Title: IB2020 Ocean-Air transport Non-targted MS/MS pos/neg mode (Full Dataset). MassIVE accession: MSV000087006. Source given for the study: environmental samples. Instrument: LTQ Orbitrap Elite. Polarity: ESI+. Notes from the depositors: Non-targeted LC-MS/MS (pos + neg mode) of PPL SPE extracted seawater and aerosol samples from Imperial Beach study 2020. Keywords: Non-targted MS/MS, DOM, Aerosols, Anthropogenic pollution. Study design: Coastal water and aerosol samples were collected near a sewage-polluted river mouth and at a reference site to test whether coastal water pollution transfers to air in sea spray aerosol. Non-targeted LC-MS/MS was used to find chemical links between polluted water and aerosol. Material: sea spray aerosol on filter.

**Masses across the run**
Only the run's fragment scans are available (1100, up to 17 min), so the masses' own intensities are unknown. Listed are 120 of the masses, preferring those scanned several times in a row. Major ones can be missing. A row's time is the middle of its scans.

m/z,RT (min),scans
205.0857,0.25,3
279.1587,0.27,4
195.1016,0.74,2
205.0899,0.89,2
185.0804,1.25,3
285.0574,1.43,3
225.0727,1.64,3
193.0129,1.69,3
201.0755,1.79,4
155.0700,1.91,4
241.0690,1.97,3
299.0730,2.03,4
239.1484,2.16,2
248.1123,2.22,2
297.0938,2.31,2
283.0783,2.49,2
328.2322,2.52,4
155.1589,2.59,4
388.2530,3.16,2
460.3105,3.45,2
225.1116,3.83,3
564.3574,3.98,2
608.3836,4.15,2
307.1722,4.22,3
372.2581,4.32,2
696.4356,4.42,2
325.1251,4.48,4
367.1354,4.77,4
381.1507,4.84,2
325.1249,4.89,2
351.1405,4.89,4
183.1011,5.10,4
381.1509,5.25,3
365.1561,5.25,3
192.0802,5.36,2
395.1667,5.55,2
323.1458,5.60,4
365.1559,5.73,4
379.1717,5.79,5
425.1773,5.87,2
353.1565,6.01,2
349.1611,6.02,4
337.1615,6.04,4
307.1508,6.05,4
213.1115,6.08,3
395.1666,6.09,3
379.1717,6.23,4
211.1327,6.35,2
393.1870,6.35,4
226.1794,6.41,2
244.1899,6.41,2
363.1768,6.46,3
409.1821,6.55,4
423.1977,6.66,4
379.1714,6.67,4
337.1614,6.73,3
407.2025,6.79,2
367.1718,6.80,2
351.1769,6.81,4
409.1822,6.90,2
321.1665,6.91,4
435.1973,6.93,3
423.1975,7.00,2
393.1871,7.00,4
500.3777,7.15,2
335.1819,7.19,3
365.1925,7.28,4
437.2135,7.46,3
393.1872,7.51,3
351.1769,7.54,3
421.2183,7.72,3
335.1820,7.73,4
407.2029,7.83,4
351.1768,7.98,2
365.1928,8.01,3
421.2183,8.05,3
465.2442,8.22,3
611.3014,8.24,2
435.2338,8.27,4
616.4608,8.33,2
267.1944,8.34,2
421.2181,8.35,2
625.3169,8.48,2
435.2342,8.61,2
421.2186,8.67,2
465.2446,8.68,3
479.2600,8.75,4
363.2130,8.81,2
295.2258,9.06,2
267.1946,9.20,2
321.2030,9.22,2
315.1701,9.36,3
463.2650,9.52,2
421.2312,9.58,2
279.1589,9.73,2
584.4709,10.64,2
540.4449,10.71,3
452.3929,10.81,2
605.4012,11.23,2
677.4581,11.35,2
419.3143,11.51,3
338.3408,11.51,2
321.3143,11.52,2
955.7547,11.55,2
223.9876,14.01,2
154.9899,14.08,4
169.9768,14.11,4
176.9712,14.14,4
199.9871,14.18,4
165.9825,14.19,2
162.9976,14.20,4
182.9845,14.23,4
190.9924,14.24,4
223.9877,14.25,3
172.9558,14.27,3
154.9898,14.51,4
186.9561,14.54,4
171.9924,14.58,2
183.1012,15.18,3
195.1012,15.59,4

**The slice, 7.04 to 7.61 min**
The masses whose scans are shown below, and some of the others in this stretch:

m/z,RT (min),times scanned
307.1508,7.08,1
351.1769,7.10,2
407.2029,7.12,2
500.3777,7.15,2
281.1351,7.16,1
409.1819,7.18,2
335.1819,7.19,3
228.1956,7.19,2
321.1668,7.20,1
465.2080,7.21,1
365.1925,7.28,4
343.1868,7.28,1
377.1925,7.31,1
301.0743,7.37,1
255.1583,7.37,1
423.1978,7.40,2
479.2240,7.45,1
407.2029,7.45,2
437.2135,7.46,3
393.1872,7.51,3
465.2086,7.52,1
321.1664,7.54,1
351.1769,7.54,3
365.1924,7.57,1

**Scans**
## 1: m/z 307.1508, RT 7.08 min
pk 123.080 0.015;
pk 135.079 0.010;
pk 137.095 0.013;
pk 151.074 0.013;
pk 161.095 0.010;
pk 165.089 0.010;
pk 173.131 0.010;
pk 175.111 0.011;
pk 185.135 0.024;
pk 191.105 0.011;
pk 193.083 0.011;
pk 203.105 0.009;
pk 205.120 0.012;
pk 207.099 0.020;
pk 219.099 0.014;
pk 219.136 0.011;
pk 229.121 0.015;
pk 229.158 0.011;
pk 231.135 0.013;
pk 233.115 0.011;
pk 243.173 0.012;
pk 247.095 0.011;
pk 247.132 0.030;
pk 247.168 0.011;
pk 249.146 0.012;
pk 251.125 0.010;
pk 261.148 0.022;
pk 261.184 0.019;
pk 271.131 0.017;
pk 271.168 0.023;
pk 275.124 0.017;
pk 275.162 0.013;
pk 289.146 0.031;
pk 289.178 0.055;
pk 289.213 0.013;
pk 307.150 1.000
Tentative composition C15H24NaO5+. Another ion of the same compound would help confirm this.

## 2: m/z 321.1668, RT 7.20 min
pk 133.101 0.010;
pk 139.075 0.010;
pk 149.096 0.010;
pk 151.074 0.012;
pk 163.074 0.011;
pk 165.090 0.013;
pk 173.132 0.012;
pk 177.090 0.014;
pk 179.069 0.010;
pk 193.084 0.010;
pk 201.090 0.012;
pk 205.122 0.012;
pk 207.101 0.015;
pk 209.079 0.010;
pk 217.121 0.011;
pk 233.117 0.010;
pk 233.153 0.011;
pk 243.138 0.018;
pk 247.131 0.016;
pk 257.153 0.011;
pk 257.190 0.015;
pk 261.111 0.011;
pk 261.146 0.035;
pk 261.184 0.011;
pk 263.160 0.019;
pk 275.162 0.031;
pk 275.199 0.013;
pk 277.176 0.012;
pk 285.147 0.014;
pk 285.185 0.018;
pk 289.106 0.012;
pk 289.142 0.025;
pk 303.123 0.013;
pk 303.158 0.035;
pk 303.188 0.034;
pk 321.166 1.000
Ion C16H26NaO5+, likely [M+Na]+ of C16H26O5; structure open.
Chance of each structure for C16H26O5 [M+Na]+: Artemether, COC1OC2OC3(C)CCC4C(C)CCC(C1C)C24OO3: 12%; CC1CCC2(C)C(C)C(O)OC3OC4(C)CCC1C32OO4: 11%; something else: 77%
Peaks: 133.101 C10H13+ (C6H13NaO5 lost); 139.075 C8H11O2+ (C8H15NaO3 lost); 149.096 C10H13O+ (C6H13NaO4 lost); 151.074 C9H11O2+ (C7H15NaO3 lost); 163.074 C10H11O2+; 165.090 C10H13O2+ (C6H13NaO3 lost); 173.132 C13H17+; 177.090 C11H13O2+; 179.069 C10H11O3+; 193.084 C11H13O3+; 201.090 C13H13O2+; 205.122 C13H17O2+; 207.101 C12H15O3+; 209.079 C11H13O4+; 217.121 C14H17O2+; 233.117 C14H17O3+; 233.153 C15H21O2+; 247.131 C15H19O3+; 261.146 C16H21O3+; 263.160 C14H24NaO3+ (C2H2O2 lost); 277.176 C15H26NaO3+ (CO2 lost); 321.166 C16H26NaO5+ precursor

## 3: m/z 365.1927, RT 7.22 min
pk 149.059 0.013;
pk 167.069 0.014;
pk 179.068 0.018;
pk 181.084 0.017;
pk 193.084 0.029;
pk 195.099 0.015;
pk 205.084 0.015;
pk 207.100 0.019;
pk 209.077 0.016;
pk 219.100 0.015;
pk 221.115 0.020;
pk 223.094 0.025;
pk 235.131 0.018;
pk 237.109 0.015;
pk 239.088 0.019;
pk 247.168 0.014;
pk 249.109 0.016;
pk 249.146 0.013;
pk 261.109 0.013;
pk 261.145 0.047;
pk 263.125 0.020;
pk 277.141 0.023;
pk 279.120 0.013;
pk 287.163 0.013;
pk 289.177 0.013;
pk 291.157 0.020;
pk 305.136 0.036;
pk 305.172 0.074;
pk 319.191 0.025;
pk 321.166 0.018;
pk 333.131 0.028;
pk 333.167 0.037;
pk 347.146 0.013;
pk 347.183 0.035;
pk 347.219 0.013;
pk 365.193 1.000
Tentative composition C18H30NaO6+.
Peaks: 149.059 C9H9O2+; 167.069 C9H11O3+ (C9H19NaO3 lost); 181.084 C10H13O3+ (C8H17NaO3 lost); 193.084 C11H13O3+; 207.100 C12H15O3+; 209.077 C9H14NaO4+ (C9H16O2 lost); 221.115 C11H18NaO3+ (C7H12O3 lost); 223.094 C12H15O4+; 235.131 C14H19O3+; 237.109 C11H18NaO4+ (C7H12O2 lost); 239.088 C10H16NaO5+ (C8H14O lost); 247.168 C16H23O2+; 249.109 C12H18NaO4+ (C6H12O2 lost); 249.146 C13H22NaO3+ (C5H8O3 lost); 261.109 C13H18NaO4+ (C5H12O2 lost); 261.145 C14H22NaO3+ (C4H8O3 lost); 277.141 C16H21O4+; 279.120 C13H20NaO5+ (C5H10O lost); 287.163 C18H23O3+; 289.177 C16H26NaO3+ (C2H4O3 lost); 305.136 C15H22NaO5+ (C3H8O lost); 305.172 C16H26NaO4+ (C2H4O2 lost); 321.166 C16H26NaO5+ (C2H4O lost); 333.167 C17H26NaO5+ (CH4O lost); 347.183 C18H28NaO5+ (H2O lost); 365.193 C18H30NaO6+ precursor

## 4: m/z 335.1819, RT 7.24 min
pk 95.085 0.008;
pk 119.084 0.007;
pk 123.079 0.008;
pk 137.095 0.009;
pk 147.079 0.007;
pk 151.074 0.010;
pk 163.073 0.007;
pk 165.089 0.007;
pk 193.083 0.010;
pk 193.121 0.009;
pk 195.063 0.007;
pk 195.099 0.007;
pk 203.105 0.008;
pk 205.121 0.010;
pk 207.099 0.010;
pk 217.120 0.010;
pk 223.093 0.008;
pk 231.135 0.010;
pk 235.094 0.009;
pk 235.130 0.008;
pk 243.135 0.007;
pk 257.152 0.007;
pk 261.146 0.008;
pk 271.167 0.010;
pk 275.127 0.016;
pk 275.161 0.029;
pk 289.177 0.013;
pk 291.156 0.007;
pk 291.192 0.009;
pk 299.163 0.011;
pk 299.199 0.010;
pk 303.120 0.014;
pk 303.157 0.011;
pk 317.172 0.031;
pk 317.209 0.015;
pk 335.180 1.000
Tentative composition C17H28NaO5+.
Peaks: 95.085 C7H11+; 119.084 C9H11+; 123.079 C8H11O+; 137.095 C9H13O+ (C8H15NaO4 lost); 147.079 C10H11O+; 151.074 C9H11O2+ (C8H17NaO3 lost); 165.089 C8H14NaO2+ (C9H14O3 lost); 193.083 C9H14NaO3+ (C8H14O2 lost); 193.121 C12H17O2+ (C5H11NaO3 lost); 195.099 C9H16NaO3+ (C8H12O2 lost); 205.121 C13H17O2+; 217.120 C14H17O2+; 223.093 C10H16NaO4+ (C7H12O lost); 231.135 C13H20NaO2+ (C4H8O3 lost); 235.130 C12H20NaO3+ (C5H8O2 lost); 243.135 C14H20NaO2+ (C3H8O3 lost); 257.152 C17H21O2+; 261.146 C16H21O3+; 275.161 C15H24NaO3+ (C2H4O2 lost); 289.177 C16H26NaO3+ (CH2O2 lost); 291.156 C15H24NaO4+ (C2H4O lost); 291.192 C16H28NaO3+ (CO2 lost); 317.172 C17H26NaO4+ (H2O lost); 335.180 C17H28NaO5+ precursor

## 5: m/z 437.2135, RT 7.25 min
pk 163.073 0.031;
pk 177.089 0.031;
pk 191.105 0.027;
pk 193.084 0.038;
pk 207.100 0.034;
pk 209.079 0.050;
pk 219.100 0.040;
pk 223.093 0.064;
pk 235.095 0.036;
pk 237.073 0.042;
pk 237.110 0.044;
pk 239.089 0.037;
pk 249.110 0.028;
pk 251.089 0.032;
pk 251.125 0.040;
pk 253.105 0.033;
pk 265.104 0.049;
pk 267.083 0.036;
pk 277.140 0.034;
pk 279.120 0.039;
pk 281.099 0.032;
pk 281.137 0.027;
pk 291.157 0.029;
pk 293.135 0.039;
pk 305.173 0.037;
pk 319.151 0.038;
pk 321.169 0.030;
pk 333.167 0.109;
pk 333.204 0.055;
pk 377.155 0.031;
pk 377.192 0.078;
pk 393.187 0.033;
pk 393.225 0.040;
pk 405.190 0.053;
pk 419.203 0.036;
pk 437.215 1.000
Ion C21H34NaO8+, likely [M+Na]+ of C21H34O8; structure open.
Peaks: 163.073 C8H12NaO2+; 191.105 C12H15O2+; 207.100 C12H15O3+; 219.100 C13H15O3+; 223.093 C10H16NaO4+; 235.095 C13H15O4+; 237.073 C10H14NaO5+; 237.110 C11H18NaO4+; 239.089 C10H16NaO5+ (C11H18O3 lost); 249.110 C14H17O4+; 251.125 C12H20NaO4+ (C9H14O4 lost); 253.105 C13H17O5+ (C8H17NaO3 lost); 265.104 C12H18NaO5+ (C9H16O3 lost); 267.083 C11H16NaO6+ (C10H18O2 lost); 277.140 C14H22NaO4+ (C7H12O4 lost); 279.120 C13H20NaO5+ (C8H14O3 lost); 281.099 C12H18NaO6+ (C9H16O2 lost); 281.137 C15H21O5+ (C6H13NaO3 lost); 291.157 C15H24NaO4+ (C6H10O4 lost); 293.135 C14H22NaO5+ (C7H12O3 lost); 305.173 C18H25O4+; 319.151 C16H24NaO5+ (C5H10O3 lost); 321.169 C18H25O5+; 377.155 C18H26NaO7+ (C3H8O lost); 377.192 C19H30NaO6+ (C2H4O2 lost); 419.203 C21H32NaO7+ (H2O lost); 437.215 C21H34NaO8+ precursor

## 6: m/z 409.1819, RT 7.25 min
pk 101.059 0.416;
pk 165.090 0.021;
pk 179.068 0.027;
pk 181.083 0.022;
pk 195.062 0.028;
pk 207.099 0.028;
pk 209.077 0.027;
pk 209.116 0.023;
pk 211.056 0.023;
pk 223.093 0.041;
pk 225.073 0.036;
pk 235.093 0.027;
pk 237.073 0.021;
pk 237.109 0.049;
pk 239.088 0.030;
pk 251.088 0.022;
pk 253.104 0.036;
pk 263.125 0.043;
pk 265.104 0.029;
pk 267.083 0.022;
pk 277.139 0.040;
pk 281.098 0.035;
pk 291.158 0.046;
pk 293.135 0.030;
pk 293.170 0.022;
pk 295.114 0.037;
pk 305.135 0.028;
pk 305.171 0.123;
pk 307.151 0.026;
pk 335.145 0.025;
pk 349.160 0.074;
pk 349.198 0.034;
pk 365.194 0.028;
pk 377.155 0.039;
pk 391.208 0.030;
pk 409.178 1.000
Mass differences fit C2H4O2 to 349.160, C6H10O4 to 263.125. Ranked ion formulas (unconfirmed): C19H30NaO8+ 0.36. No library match.

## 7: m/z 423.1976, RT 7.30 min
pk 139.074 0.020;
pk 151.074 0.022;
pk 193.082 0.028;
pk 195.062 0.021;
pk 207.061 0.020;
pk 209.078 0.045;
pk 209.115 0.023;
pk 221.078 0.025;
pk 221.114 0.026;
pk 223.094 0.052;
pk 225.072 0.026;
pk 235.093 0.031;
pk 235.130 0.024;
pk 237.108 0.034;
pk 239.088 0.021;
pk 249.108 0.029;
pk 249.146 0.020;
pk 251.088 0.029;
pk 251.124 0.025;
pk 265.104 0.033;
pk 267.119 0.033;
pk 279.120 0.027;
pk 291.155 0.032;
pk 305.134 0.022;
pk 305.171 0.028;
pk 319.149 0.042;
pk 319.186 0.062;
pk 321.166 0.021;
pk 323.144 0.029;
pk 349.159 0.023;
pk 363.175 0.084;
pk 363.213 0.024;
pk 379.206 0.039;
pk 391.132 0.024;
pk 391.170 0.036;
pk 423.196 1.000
Tentative composition C20H32NaO8+.
Peaks: 139.074 C8H11O2+; 151.074 C9H11O2+; 193.082 C9H14NaO3+; 195.062 C8H12NaO4+; 209.078 C9H14NaO4+; 209.115 C12H17O3+; 221.078 C10H14NaO4+; 221.114 C11H18NaO3+; 223.094 C10H16NaO4+; 225.072 C9H14NaO5+ (C11H18O3 lost); 235.093 C11H16NaO4+ (C9H16O4 lost); 235.130 C12H20NaO3+ (C8H12O5 lost); 239.088 C10H16NaO5+ (C10H16O3 lost); 249.108 C12H18NaO4+ (C8H14O4 lost); 249.146 C13H22NaO3+ (C7H10O5 lost); 251.088 C11H16NaO5+ (C9H16O3 lost); 251.124 C12H20NaO4+ (C8H12O4 lost); 265.104 C12H18NaO5+ (C8H14O3 lost); 267.119 C12H20NaO5+ (C8H12O3 lost); 279.120 C13H20NaO5+ (C7H12O3 lost); 291.155 C15H24NaO4+ (C5H8O4 lost); 305.134 C15H22NaO5+ (C5H10O3 lost); 305.171 C16H26NaO4+ (C4H6O4 lost); 319.149 C16H24NaO5+ (C4H8O3 lost); 319.186 C17H28NaO4+ (C3H4O4 lost); 321.166 C16H26NaO5+ (C4H6O3 lost); 323.144 C15H24NaO6+ (C5H8O2 lost); 349.159 C17H26NaO6+ (C3H6O2 lost); 363.175 C18H28NaO6+ (C2H4O2 lost); 379.206 C19H32NaO6+ (CO2 lost); 391.170 C19H28NaO7+ (CH4O lost); 423.196 C20H32NaO8+ precursor

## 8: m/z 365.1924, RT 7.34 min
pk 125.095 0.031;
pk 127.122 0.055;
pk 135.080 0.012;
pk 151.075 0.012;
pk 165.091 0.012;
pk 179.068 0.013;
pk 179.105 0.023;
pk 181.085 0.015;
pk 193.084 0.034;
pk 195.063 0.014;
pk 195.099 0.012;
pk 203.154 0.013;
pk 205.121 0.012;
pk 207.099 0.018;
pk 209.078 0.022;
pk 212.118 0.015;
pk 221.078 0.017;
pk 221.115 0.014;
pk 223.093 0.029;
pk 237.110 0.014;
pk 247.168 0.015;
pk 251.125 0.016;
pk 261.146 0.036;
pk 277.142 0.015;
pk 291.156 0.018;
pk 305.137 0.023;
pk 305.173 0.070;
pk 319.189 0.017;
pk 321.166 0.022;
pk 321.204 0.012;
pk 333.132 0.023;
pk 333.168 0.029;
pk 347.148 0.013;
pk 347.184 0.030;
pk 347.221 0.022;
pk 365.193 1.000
Tentative composition C18H30NaO6+.
Peaks: 125.095 C8H13O+; 135.080 C9H11O+; 151.075 C9H11O2+; 165.091 C10H13O2+; 181.085 C10H13O3+ (C8H17NaO3 lost); 193.084 C9H14NaO3+ (C9H16O3 lost); 195.063 C10H11O4+; 205.121 C13H17O2+; 209.078 C9H14NaO4+ (C9H16O2 lost); 212.118 C15H16O+•; 221.078 C10H14NaO4+ (C8H16O2 lost); 221.115 C11H18NaO3+ (C7H12O3 lost); 223.093 C10H16NaO4+ (C8H14O2 lost); 237.110 C13H17O4+; 247.168 C16H23O2+; 251.125 C12H20NaO4+ (C6H10O2 lost); 261.146 C14H22NaO3+ (C4H8O3 lost); 277.142 C16H21O4+; 305.173 C18H25O4+; 321.166 C16H26NaO5+ (C2H4O lost); 365.193 C18H30NaO6+ precursor

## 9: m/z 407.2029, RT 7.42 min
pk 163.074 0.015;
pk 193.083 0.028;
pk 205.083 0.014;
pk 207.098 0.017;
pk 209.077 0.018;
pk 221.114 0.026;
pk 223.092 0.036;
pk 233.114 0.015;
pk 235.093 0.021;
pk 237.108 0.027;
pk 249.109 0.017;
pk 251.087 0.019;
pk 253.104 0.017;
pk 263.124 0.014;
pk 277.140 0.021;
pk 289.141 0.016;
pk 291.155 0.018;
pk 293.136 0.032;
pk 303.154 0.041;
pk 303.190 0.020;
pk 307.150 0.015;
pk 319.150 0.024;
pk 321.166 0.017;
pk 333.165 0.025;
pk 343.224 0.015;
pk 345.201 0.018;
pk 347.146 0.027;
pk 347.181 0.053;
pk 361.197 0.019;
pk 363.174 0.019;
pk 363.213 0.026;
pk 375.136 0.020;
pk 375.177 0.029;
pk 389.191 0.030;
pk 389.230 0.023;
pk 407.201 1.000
Tentative composition C20H32NaO7+.
Peaks: 163.074 C10H11O2+; 193.083 C9H14NaO3+; 205.083 C10H14NaO3+; 207.098 C10H16NaO3+; 209.077 C9H14NaO4+ (C11H18O3 lost); 221.114 C11H18NaO3+ (C9H14O4 lost); 223.092 C10H16NaO4+ (C10H16O3 lost); 233.114 C12H18NaO3+ (C8H14O4 lost); 235.093 C11H16NaO4+ (C9H16O3 lost); 237.108 C11H18NaO4+ (C9H14O3 lost); 249.109 C12H18NaO4+ (C8H14O3 lost); 251.087 C11H16NaO5+ (C9H16O2 lost); 253.104 C11H18NaO5+ (C9H14O2 lost); 263.124 C13H20NaO4+ (C7H12O3 lost); 277.140 C14H22NaO4+ (C6H10O3 lost); 291.155 C15H24NaO4+ (C5H8O3 lost); 293.136 C14H22NaO5+ (C6H10O2 lost); 303.154 C16H24NaO4+ (C4H8O3 lost); 307.150 C15H24NaO5+ (C5H8O2 lost); 319.150 C16H24NaO5+ (C4H8O2 lost); 321.166 C16H26NaO5+ (C4H6O2 lost); 333.165 C17H26NaO5+ (C3H6O2 lost); 345.201 C19H30NaO4+ (CH2O3 lost); 347.146 C17H24NaO6+ (C3H8O lost); 347.181 C18H28NaO5+ (C2H4O2 lost); 361.197 C19H30NaO5+ (CH2O2 lost); 363.213 C19H32NaO5+ (CO2 lost); 375.177 C19H28NaO6+ (CH4O lost); 389.191 C20H30NaO6+ (H2O lost); 407.201 C20H32NaO7+ precursor

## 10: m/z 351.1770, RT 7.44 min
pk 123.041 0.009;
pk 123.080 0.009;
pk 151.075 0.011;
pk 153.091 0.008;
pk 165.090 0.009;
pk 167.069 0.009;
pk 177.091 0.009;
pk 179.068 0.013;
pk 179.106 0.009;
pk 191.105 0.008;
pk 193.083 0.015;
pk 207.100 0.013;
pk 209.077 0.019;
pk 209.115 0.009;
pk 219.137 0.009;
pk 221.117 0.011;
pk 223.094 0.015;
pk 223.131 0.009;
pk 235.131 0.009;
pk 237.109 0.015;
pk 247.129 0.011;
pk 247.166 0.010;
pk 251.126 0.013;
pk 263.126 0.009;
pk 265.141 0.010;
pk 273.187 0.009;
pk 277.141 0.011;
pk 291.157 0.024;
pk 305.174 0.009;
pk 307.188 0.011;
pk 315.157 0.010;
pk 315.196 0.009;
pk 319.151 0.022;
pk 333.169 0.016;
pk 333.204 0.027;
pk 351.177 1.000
Tentative composition C17H28NaO6+. A better scan would help confirm this.
Peaks: 123.041 C5H8NaO2+; 123.080 C8H11O+; 151.075 C9H11O2+; 153.091 C9H13O2+ (C8H15NaO4 lost); 165.090 C10H13O2+ (C7H15NaO4 lost); 167.069 C9H11O3+ (C8H17NaO3 lost); 177.091 C11H13O2+; 179.068 C8H12NaO3+ (C9H16O3 lost); 179.106 C11H15O2+ (C6H13NaO4 lost); 191.105 C12H15O2+; 193.083 C9H14NaO3+ (C8H14O3 lost); 207.100 C12H15O3+; 209.077 C9H14NaO4+ (C8H14O2 lost); 219.137 C14H19O2+; 221.117 C13H17O3+; 223.094 C12H15O4+; 223.131 C13H19O3+ (C4H9NaO3 lost); 235.131 C12H20NaO3+ (C5H8O3 lost); 237.109 C11H18NaO4+ (C6H10O2 lost); 247.129 C13H20NaO3+ (C4H8O3 lost); 247.166 C14H24NaO2+ (C3H4O4 lost); 251.126 C14H19O4+; 263.126 C15H19O4+; 265.141 C15H21O4+; 277.141 C14H22NaO4+ (C3H6O2 lost); 291.157 C17H23O4+; 319.151 C16H24NaO5+ (CH4O lost); 351.177 C17H28NaO6+ precursor

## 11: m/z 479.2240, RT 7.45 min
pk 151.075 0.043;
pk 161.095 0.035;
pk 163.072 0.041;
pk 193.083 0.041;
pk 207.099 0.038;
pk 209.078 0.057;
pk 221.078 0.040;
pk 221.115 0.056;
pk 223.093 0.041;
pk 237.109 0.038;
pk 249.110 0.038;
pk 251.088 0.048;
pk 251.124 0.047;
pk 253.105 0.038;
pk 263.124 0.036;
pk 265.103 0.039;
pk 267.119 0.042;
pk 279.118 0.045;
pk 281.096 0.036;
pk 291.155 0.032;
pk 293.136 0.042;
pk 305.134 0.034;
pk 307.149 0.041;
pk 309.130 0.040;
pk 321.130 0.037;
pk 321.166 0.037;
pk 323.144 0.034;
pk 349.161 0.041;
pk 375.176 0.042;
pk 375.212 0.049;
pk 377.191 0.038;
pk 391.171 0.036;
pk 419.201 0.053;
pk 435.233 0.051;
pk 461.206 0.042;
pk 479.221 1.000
Tentative composition C23H36NaO9+.
Peaks: 151.075 C9H11O2+; 161.095 C11H13O+; 163.072 C8H12NaO2+; 193.083 C9H14NaO3+; 207.099 C10H16NaO3+; 209.078 C9H14NaO4+; 221.078 C10H14NaO4+; 221.115 C11H18NaO3+; 223.093 C10H16NaO4+; 237.109 C11H18NaO4+; 251.088 C11H16NaO5+; 251.124 C12H20NaO4+; 253.105 C13H17O5+; 263.124 C13H20NaO4+; 265.103 C12H18NaO5+; 267.119 C12H20NaO5+; 279.118 C13H20NaO5+; 291.155 C15H24NaO4+ (C8H12O5 lost); 305.134 C15H22NaO5+ (C8H14O4 lost); 307.149 C15H24NaO5+ (C8H12O4 lost); 309.130 C14H22NaO6+ (C9H14O3 lost); 321.130 C15H22NaO6+ (C8H14O3 lost); 321.166 C16H26NaO5+ (C7H10O4 lost); 323.144 C15H24NaO6+ (C8H12O3 lost); 349.161 C17H26NaO6+ (C6H10O3 lost); 375.176 C19H28NaO6+ (C4H8O3 lost); 375.212 C20H32NaO5+ (C3H4O4 lost); 377.191 C19H30NaO6+ (C4H6O3 lost); 391.171 C19H28NaO7+ (C4H8O2 lost); 419.201 C21H32NaO7+ (C2H4O2 lost); 435.233 C22H36NaO7+ (CO2 lost); 479.221 C23H36NaO9+ precursor

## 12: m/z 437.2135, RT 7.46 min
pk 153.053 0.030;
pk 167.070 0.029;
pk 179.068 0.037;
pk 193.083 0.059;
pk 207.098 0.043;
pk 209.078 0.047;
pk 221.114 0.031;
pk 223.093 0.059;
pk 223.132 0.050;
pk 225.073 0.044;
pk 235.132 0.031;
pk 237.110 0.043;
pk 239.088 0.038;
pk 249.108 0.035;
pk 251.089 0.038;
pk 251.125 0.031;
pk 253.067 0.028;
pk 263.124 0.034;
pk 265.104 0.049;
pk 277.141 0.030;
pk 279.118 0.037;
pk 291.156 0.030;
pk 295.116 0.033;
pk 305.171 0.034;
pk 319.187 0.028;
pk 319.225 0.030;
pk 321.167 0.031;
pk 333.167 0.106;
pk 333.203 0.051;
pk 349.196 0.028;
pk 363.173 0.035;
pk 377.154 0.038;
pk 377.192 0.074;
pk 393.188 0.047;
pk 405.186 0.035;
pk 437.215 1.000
Tentative composition C21H34NaO8+. This spectrum alone may not be enough to confirm it.
Peaks: 153.053 C8H9O3+; 167.070 C9H11O3+; 193.083 C9H14NaO3+; 207.098 C10H16NaO3+; 209.078 C9H14NaO4+; 221.114 C11H18NaO3+; 223.093 C10H16NaO4+; 223.132 C13H19O3+; 225.073 C9H14NaO5+; 235.132 C14H19O3+; 237.110 C13H17O4+; 239.088 C10H16NaO5+ (C11H18O3 lost); 249.108 C12H18NaO4+ (C9H16O4 lost); 251.089 C11H16NaO5+ (C10H18O3 lost); 251.125 C12H20NaO4+ (C9H14O4 lost); 253.067 C10H14NaO6+ (C11H20O2 lost); 263.124 C13H20NaO4+ (C8H14O4 lost); 265.104 C12H18NaO5+ (C9H16O3 lost); 279.118 C13H20NaO5+ (C8H14O3 lost); 291.156 C15H24NaO4+ (C6H10O4 lost); 295.116 C15H19O6+; 305.171 C16H26NaO4+ (C5H8O4 lost); 319.187 C17H28NaO4+ (C4H6O4 lost); 321.167 C16H26NaO5+ (C5H8O3 lost); 349.196 C18H30NaO5+ (C3H4O3 lost); 377.154 C18H26NaO7+ (C3H8O lost); 377.192 C19H30NaO6+ (C2H4O2 lost); 405.186 C20H30NaO7+ (CH4O lost); 437.215 C21H34NaO8+ precursor

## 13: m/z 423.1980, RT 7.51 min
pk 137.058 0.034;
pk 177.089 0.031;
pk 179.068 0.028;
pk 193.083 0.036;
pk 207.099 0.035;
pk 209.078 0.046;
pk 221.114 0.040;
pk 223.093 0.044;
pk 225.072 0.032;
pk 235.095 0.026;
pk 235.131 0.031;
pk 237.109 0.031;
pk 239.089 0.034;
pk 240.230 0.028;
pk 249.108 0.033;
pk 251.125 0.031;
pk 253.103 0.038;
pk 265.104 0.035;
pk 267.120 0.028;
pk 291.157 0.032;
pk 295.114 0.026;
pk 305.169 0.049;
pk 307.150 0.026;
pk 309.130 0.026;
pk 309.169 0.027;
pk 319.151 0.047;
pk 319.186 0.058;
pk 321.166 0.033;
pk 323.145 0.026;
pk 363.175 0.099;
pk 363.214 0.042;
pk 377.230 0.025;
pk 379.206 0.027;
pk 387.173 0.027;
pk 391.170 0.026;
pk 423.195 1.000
Tentative composition C20H32NaO8+.
Peaks: 137.058 C8H9O2+; 177.089 C11H13O2+; 179.068 C8H12NaO3+; 193.083 C9H14NaO3+; 209.078 C9H14NaO4+; 221.114 C11H18NaO3+; 223.093 C10H16NaO4+; 225.072 C9H14NaO5+ (C11H18O3 lost); 235.095 C13H15O4+; 235.131 C14H19O3+ (C6H13NaO5 lost); 237.109 C11H18NaO4+ (C9H14O4 lost); 239.089 C10H16NaO5+ (C10H16O3 lost); 249.108 C12H18NaO4+ (C8H14O4 lost); 251.125 C12H20NaO4+ (C8H12O4 lost); 253.103 C11H18NaO5+ (C9H14O3 lost); 265.104 C12H18NaO5+ (C8H14O3 lost); 267.120 C12H20NaO5+ (C8H12O3 lost); 295.114 C13H20NaO6+ (C7H12O2 lost); 307.150 C15H24NaO5+ (C5H8O3 lost); 309.130 C14H22NaO6+ (C6H10O2 lost); 309.169 C17H25O5+ (C3H7NaO3 lost); 319.151 C16H24NaO5+ (C4H8O3 lost); 319.186 C17H28NaO4+ (C3H4O4 lost); 321.166 C16H26NaO5+ (C4H6O3 lost); 323.145 C15H24NaO6+ (C5H8O2 lost); 363.175 C18H28NaO6+ (C2H4O2 lost); 379.206 C19H32NaO6+ (CO2 lost); 391.170 C19H28NaO7+ (CH4O lost); 423.195 C20H32NaO8+ precursor

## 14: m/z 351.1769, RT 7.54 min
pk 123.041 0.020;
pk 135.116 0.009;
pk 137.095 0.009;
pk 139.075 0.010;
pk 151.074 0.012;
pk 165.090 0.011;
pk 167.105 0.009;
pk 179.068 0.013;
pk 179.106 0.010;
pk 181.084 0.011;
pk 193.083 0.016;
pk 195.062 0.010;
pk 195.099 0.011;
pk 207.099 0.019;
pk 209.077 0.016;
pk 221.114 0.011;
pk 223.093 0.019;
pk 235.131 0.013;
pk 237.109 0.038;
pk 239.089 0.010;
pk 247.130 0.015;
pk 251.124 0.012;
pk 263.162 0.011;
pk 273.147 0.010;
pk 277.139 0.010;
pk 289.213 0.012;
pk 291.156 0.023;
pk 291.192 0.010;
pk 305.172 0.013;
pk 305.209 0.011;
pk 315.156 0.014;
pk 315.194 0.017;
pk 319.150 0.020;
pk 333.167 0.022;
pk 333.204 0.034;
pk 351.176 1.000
Tentative composition C17H28NaO6+. A better scan would help confirm this.
Peaks: 123.041 C5H8NaO2+; 135.116 C10H15+; 137.095 C9H13O+; 139.075 C8H11O2+; 151.074 C9H11O2+; 165.090 C10H13O2+ (C7H15NaO4 lost); 179.106 C11H15O2+ (C6H13NaO4 lost); 181.084 C8H14NaO3+ (C9H14O3 lost); 193.083 C9H14NaO3+ (C8H14O3 lost); 195.062 C8H12NaO4+ (C9H16O2 lost); 195.099 C9H16NaO3+ (C8H12O3 lost); 207.099 C10H16NaO3+ (C7H12O3 lost); 209.077 C9H14NaO4+ (C8H14O2 lost); 221.114 C11H18NaO3+ (C6H10O3 lost); 223.093 C10H16NaO4+ (C7H12O2 lost); 235.131 C14H19O3+; 237.109 C11H18NaO4+ (C6H10O2 lost); 239.089 C12H15O5+; 247.130 C13H20NaO3+ (C4H8O3 lost); 251.124 C12H20NaO4+ (C5H8O2 lost); 263.162 C16H23O3+; 273.147 C17H21O3+; 277.139 C14H22NaO4+ (C3H6O2 lost); 291.156 C15H24NaO4+ (C2H4O2 lost); 305.172 C16H26NaO4+ (CH2O2 lost); 319.150 C16H24NaO5+ (CH4O lost); 333.167 C17H26NaO5+ (H2O lost); 351.176 C17H28NaO6+ precursor

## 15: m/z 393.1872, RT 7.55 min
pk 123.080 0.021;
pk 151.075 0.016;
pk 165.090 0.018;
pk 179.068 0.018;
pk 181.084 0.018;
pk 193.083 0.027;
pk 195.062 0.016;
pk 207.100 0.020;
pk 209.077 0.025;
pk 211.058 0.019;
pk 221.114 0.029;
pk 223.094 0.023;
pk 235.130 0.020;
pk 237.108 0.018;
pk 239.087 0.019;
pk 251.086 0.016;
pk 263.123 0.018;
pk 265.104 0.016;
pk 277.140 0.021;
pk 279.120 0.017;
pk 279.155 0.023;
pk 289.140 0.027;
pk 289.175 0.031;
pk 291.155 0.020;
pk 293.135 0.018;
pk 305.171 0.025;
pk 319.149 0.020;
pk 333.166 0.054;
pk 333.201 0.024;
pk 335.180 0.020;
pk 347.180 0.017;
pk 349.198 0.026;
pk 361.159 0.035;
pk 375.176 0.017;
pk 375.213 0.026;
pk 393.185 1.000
Tentative composition C19H30NaO7+.
Peaks: 123.080 C8H11O+; 151.075 C9H11O2+; 165.090 C10H13O2+; 179.068 C8H12NaO3+; 193.083 C9H14NaO3+; 195.062 C8H12NaO4+ (C11H18O3 lost); 207.100 C12H15O3+ (C7H15NaO4 lost); 209.077 C9H14NaO4+ (C10H16O3 lost); 221.114 C11H18NaO3+ (C8H12O4 lost); 223.094 C10H16NaO4+ (C9H14O3 lost); 235.130 C12H20NaO3+ (C7H10O4 lost); 237.108 C11H18NaO4+ (C8H12O3 lost); 239.087 C10H16NaO5+ (C9H14O2 lost); 263.123 C13H20NaO4+ (C6H10O3 lost); 265.104 C12H18NaO5+ (C7H12O2 lost); 277.140 C14H22NaO4+ (C5H8O3 lost); 279.120 C13H20NaO5+ (C6H10O2 lost); 279.155 C14H24NaO4+ (C5H6O3 lost); 289.140 C15H22NaO4+ (C4H8O3 lost); 289.175 C16H26NaO3+ (C3H4O4 lost); 291.155 C15H24NaO4+ (C4H6O3 lost); 293.135 C14H22NaO5+ (C5H8O2 lost); 305.171 C16H26NaO4+ (C3H4O3 lost); 319.149 C16H24NaO5+ (C3H6O2 lost); 333.166 C17H26NaO5+ (C2H4O2 lost); 335.180 C17H28NaO5+ (C2H2O2 lost); 347.180 C18H28NaO5+ (CH2O2 lost); 349.198 C18H30NaO5+ (CO2 lost); 361.159 C18H26NaO6+ (CH4O lost); 375.176 C19H28NaO6+ (H2O lost); 393.185 C19H30NaO7+ precursor

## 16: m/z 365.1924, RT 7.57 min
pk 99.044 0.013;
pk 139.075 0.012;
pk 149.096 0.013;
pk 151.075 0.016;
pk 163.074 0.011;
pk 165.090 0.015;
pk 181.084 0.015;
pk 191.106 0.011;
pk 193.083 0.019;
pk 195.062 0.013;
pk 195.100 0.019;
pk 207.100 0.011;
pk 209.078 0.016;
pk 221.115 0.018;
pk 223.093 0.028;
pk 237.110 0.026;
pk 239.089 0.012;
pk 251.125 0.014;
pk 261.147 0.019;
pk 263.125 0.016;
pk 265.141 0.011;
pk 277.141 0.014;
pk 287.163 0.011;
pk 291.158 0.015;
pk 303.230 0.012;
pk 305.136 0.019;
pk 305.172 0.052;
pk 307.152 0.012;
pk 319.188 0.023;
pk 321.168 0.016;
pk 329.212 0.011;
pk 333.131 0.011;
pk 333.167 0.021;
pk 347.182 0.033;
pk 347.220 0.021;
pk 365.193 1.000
Tentative composition C18H30NaO6+.
Peaks: 99.044 C5H7O2+; 139.075 C8H11O2+; 149.096 C10H13O+; 151.075 C9H11O2+; 163.074 C10H11O2+; 165.090 C10H13O2+; 181.084 C10H13O3+ (C8H17NaO3 lost); 191.106 C12H15O2+; 193.083 C9H14NaO3+ (C9H16O3 lost); 195.062 C8H12NaO4+ (C10H18O2 lost); 195.100 C11H15O3+ (C7H15NaO3 lost); 207.100 C12H15O3+; 209.078 C9H14NaO4+ (C9H16O2 lost); 221.115 C11H18NaO3+ (C7H12O3 lost); 223.093 C10H16NaO4+ (C8H14O2 lost); 237.110 C13H17O4+; 239.089 C10H16NaO5+ (C8H14O lost); 251.125 C12H20NaO4+ (C6H10O2 lost); 261.147 C16H21O3+; 277.141 C14H22NaO4+ (C4H8O2 lost); 287.163 C18H23O3+; 291.158 C17H23O4+; 305.172 C16H26NaO4+ (C2H4O2 lost); 319.188 C17H28NaO4+ (CH2O2 lost); 333.167 C17H26NaO5+ (CH4O lost); 347.182 C18H28NaO5+ (H2O lost); 365.193 C18H30NaO6+ precursor

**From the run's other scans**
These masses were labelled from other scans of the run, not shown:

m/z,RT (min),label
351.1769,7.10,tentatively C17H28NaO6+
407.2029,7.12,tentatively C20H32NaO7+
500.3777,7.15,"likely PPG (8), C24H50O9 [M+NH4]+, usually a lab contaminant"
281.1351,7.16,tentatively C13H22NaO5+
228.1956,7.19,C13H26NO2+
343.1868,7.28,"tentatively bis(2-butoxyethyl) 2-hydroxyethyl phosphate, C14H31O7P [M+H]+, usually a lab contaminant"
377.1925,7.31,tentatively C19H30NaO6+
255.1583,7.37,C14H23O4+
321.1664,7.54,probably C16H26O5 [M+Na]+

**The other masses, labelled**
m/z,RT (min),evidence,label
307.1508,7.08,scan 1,tentatively C15H24NaO5+
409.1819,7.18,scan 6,unknown
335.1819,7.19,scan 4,tentatively C17H28NaO5+
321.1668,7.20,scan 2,probably C16H26O5 [M+Na]+
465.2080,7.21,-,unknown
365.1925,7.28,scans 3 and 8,tentatively C18H30NaO6+
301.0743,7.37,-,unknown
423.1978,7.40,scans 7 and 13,tentatively C20H32NaO8+
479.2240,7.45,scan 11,tentatively C23H36NaO9+
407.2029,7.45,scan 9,tentatively C20H32NaO7+
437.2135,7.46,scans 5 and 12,probably C21H34O8 [M+Na]+
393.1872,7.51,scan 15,tentatively C19H30NaO7+
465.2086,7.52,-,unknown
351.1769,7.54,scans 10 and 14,tentatively C17H28NaO6+
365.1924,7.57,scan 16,tentatively C18H30NaO6+